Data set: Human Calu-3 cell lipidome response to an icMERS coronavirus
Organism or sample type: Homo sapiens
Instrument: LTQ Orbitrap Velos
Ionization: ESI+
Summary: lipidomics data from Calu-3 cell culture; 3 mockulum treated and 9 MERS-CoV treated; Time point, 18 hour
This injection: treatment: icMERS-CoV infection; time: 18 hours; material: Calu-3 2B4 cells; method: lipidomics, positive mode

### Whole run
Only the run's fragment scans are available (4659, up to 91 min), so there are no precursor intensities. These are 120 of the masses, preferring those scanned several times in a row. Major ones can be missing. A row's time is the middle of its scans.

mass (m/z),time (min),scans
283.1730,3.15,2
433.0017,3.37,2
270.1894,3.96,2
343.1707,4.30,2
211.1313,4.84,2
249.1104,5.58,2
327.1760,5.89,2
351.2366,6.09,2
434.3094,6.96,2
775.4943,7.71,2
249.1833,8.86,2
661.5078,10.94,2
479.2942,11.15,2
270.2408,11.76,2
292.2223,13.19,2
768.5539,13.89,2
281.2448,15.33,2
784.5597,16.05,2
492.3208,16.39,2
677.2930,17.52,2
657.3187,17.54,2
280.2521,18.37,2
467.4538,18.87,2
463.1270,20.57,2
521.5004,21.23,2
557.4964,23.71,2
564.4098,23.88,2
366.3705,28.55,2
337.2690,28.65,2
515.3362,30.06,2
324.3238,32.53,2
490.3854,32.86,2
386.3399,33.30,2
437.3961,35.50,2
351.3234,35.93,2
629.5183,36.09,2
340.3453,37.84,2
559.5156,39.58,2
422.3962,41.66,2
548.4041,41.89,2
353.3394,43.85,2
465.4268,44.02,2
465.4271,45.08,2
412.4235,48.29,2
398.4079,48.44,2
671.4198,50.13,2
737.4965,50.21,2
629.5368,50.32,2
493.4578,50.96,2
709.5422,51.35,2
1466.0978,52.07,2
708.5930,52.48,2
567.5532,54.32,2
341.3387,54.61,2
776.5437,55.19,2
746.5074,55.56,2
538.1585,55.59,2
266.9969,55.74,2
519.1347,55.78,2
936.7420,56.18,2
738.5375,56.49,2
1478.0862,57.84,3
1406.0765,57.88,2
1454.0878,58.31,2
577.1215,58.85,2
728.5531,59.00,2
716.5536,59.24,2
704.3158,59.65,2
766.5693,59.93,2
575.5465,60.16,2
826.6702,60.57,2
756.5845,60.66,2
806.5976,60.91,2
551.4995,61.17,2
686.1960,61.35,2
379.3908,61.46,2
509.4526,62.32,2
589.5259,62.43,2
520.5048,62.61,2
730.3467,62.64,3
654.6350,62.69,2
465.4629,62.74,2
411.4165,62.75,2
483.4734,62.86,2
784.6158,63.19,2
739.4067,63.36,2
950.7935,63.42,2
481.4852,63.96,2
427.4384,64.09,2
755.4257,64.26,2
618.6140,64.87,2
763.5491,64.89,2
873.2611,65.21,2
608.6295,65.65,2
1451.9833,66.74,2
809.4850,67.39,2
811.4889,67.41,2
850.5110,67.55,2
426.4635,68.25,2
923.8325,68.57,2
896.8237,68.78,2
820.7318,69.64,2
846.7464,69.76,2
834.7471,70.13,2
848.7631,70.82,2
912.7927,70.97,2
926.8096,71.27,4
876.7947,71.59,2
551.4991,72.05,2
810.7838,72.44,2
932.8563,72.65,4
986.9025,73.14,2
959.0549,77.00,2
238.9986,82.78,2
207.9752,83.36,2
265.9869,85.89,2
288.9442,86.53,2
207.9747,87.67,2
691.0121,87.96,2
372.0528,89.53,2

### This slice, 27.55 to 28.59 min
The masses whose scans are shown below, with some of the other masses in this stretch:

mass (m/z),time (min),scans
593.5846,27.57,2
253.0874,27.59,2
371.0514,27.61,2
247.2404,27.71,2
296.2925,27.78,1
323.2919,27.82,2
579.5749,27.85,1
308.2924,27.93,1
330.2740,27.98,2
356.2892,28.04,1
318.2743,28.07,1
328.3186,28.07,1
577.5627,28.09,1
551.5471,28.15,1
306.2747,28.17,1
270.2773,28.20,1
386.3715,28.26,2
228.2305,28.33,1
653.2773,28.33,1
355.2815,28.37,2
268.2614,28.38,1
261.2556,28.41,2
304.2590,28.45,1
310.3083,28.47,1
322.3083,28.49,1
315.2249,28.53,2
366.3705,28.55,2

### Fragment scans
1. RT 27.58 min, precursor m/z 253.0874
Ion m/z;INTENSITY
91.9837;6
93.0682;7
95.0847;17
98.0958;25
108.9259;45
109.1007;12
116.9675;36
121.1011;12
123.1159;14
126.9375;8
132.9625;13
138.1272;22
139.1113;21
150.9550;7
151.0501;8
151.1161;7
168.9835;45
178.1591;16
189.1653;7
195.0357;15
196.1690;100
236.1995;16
Low-mass fragments fit 139.1113 C9H15O+, 123.1159 C9H15+, 121.1011 C9H13+, 109.1007 C8H13+, 95.0847 C7H11+.

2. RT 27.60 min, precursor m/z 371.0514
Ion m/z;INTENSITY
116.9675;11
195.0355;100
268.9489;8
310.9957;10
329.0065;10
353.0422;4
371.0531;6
Likely metal adduct ion. (p = 0.78)

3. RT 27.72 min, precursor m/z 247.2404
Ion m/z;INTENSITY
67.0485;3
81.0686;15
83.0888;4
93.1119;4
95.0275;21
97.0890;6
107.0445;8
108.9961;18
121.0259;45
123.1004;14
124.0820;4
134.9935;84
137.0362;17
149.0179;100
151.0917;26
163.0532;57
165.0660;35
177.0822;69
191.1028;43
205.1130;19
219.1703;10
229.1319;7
Composition C18H31+; not identified further. This scan alone may not settle the call. Much of the strong signal is not assigned to this ion.

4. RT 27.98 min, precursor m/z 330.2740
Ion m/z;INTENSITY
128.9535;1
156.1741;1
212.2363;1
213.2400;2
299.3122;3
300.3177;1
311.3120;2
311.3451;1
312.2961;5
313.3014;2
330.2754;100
Composition C20H37NNaO+; not identified further. This ion alone may not settle the call.

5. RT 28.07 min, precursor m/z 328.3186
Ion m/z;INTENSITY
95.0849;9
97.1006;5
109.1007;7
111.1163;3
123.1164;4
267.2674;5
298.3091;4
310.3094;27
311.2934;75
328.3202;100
Likely NAE 18:0, CCCCCCCCCCCCCCCCCC(=O)NCCO or a close isomer (C20H41NO2, [M+H]+). (p = 0.70).
Fragment ions: 328.3202 = C20H42NO2+ (precursor) | 311.2934 = C20H39O2+ (NH3 lost) | 310.3094 = C20H40NO+ (H2O lost) | 298.3091 = C19H40NO+ (CH2O lost) | 267.2674 = C18H35O+ (C2H7NO lost) | 123.1164 = C9H15+ | 111.1163 = C8H15+ | 109.1007 = C8H13+ | 97.1006 = C7H13+ | 95.0849 = C7H11+

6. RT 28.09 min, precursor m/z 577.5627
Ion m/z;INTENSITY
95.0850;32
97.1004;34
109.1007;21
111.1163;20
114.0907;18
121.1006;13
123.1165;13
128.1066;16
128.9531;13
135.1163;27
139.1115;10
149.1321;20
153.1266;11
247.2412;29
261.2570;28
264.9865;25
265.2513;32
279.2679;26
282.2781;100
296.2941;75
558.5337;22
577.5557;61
Low-mass fragments fit 153.1266 C10H17O+, 149.1321 C11H17+, 139.1115 C9H15O+, 135.1163 C10H15+, 128.1066 C7H14NO+, 123.1165 C9H15+, 121.1006 C9H13+, 114.0907 C6H12NO+, 111.1163 C8H15+, 109.1007 C8H13+, 97.1004 C7H13+, 95.0850 C7H11+. Formula candidates: C37H73N2O2+ 0.31.

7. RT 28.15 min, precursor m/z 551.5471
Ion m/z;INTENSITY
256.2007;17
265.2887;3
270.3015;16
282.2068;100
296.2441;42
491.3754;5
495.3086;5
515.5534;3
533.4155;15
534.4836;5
Formula candidates: C35H71N2O2+ 0.15.

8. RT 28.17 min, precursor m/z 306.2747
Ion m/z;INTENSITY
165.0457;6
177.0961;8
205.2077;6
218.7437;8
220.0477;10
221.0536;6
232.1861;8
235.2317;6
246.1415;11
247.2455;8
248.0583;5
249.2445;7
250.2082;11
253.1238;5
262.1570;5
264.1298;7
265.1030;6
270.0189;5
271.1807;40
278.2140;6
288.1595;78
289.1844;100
Best ion formula, uncertain: C18H37NNaO+. This ion alone may not settle the call. Much of the strong signal is not assigned to this ion.

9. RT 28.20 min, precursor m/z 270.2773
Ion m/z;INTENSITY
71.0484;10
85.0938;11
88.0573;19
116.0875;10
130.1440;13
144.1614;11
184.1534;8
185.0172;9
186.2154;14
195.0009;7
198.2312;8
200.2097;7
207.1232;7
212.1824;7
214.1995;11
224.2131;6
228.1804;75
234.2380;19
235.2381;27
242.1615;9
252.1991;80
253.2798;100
Best ion formula, uncertain: C17H36NO+.

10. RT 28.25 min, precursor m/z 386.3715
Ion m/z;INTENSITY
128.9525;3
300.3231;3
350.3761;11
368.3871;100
Composition C22H48N3O2+; not identified further. This scan alone may not settle the call.

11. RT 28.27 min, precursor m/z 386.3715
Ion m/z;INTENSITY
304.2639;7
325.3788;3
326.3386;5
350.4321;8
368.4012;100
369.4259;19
Composition C22H48N3O2+; not identified further. This scan alone may not settle the call. Much of the strong signal is not assigned to this ion.

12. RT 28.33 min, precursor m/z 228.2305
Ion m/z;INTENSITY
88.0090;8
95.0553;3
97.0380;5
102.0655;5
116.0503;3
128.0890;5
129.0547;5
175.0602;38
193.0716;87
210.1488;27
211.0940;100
Unknown.

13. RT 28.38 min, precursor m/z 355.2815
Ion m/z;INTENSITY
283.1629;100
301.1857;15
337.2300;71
Best ion formula, uncertain: C21H39O4+. Much of the strong signal is not assigned to this ion.

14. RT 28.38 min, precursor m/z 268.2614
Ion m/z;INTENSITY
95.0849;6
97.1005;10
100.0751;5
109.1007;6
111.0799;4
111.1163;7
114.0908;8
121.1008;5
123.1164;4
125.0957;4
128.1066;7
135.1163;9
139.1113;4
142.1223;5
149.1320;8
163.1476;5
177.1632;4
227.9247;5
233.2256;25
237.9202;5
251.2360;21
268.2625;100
Likely the lipid FA 17:1 amide (C17H33NO, [M+H]+). (p = 0.81).
Fragment ions: 268.2625 = C17H34NO+ (precursor) | 251.2360 = C17H31O+ (NH3 lost) | 233.2256 = C17H29+ (H2O + NH3 lost) | 142.1223 = C8H16NO+ (C9H18 lost) | 139.1113 = C9H15O+ (C8H19N lost) | 135.1163 = C10H15+ | 128.1066 = C7H14NO+ (C10H20 lost) | 125.0957 = C8H13O+ (C9H21N lost) | 123.1164 = C9H15+ (C8H19NO lost) | 121.1008 = C9H13+ | 114.0908 = C6H12NO+ (C11H22 lost) | 111.1163 = C8H15+ (C9H19NO lost) | 111.0799 = C7H11O+ (C10H23N lost) | 109.1007 = C8H13+ (C9H21NO lost) | 100.0751 = C5H10NO+ (C12H24 lost) | 97.1005 = C7H13+ (C10H21NO lost) | 95.0849 = C7H11+ (C10H23NO lost)

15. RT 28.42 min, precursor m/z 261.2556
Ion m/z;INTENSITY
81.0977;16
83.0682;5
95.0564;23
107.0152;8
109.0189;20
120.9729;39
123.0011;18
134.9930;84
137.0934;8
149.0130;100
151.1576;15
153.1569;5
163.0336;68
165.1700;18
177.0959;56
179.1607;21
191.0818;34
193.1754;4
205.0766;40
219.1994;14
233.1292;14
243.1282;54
Composition C19H33+; not identified further. This scan alone may not settle the call. Much of the strong signal is not assigned to this ion.

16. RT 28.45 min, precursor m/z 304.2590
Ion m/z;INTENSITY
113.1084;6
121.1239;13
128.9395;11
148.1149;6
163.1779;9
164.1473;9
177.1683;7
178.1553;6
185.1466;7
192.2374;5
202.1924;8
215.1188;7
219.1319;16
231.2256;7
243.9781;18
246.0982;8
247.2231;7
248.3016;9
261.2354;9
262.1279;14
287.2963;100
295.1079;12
Composition C18H35NNaO+; not identified further. This ion alone may not settle the call.

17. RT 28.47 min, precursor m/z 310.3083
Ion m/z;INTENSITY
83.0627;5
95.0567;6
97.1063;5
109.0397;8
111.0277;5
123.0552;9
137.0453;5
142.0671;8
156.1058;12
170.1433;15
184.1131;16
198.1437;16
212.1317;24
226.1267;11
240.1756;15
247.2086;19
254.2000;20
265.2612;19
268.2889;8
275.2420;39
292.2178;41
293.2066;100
Low-mass fragments fit 109.0397 C5H5N2O+.

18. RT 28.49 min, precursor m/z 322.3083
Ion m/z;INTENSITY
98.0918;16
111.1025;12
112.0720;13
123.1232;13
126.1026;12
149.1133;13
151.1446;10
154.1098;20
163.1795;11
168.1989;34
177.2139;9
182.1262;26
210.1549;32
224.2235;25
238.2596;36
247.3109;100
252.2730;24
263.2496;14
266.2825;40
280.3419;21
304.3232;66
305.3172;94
Composition C21H40NO+; not identified further. This scan alone may not settle the call.

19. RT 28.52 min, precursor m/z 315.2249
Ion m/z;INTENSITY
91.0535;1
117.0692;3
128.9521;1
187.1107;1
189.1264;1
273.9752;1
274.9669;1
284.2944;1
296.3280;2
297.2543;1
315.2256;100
Low-mass fragments fit 91.0535 C7H7+.

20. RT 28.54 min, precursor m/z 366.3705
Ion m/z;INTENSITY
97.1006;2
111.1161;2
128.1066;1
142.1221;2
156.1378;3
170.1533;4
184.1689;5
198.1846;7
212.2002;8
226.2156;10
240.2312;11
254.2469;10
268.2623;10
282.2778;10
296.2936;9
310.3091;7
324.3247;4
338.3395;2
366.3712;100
C24H48NO+; most likely C24H47NO as [M+H]+. No structure assigned. (p = 0.98). Class: Fatty Acyls.
Fragment ions: 366.3712 = C24H48NO+ (precursor) | 338.3395 = C22H44NO+ (C2H4 lost) | 324.3247 = C21H42NO+ (C3H6 lost) | 310.3091 = C20H40NO+ (C4H8 lost) | 296.2936 = C19H38NO+ (C5H10 lost) | 282.2778 = C18H36NO+ (C6H12 lost) | 268.2623 = C17H34NO+ (C7H14 lost) | 254.2469 = C16H32NO+ (C8H16 lost) | 240.2312 = C15H30NO+ (C9H18 lost) | 226.2156 = C14H28NO+ (C10H20 lost) | 212.2002 = C13H26NO+ (C11H22 lost) | 198.1846 = C12H24NO+ (C12H24 lost) | 184.1689 = C11H22NO+ (C13H26 lost) | 170.1533 = C10H20NO+ (C14H28 lost) | 156.1378 = C9H18NO+ | 142.1221 = C8H16NO+ | 128.1066 = C7H14NO+ | 111.1161 = C8H15+ | 97.1006 = C7H13+

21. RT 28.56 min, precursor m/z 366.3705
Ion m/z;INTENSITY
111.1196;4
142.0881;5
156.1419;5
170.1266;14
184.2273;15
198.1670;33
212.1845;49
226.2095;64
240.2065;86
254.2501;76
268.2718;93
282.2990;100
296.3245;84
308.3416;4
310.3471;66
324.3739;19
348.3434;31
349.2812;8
Best ion formula, uncertain: C24H48NO+. This scan alone may not settle the call. Much of the strong signal is not assigned to this ion.

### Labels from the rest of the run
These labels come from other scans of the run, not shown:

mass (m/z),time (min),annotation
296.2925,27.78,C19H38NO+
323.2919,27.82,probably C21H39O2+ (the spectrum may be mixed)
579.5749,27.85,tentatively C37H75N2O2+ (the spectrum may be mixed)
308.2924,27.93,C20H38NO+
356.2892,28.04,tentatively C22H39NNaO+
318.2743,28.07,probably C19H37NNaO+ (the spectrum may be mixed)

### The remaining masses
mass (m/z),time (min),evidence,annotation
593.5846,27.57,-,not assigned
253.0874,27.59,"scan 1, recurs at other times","not assigned (perhaps background, or a peak's tail)"
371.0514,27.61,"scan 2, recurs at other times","probably a metal adduct ion (perhaps background, or a peak's tail)"
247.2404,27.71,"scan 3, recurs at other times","probably C18H31+ (the spectrum may be mixed) (perhaps background, or a peak's tail)"
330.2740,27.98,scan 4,probably C20H37NNaO+
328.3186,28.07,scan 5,"likely NAE 18:0 or an isomer, C20H41NO2 [M+H]+"
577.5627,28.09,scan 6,not assigned
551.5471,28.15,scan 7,not assigned
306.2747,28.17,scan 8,tentatively C18H37NNaO+ (the spectrum may be mixed)
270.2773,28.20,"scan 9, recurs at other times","tentatively C17H36NO+ (perhaps background, or a peak's tail)"
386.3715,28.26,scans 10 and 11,probably C22H48N3O2+
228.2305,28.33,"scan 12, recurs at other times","not assigned (perhaps background, or a peak's tail)"
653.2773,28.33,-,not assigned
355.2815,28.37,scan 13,tentatively C21H39O4+ (the spectrum may be mixed)
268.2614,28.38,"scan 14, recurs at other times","likely FA 17:1 amide, C17H33NO [M+H]+, usually a lab contaminant (perhaps background, or a peak's tail)"
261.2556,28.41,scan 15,probably C19H33+ (the spectrum may be mixed)
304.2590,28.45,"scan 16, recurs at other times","probably C18H35NNaO+ (perhaps background, or a peak's tail)"
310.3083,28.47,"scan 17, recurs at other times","not assigned (perhaps background, or a peak's tail)"
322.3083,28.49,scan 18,probably C21H40NO+
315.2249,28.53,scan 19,not assigned
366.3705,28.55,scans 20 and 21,probably C24H47NO [M+H]+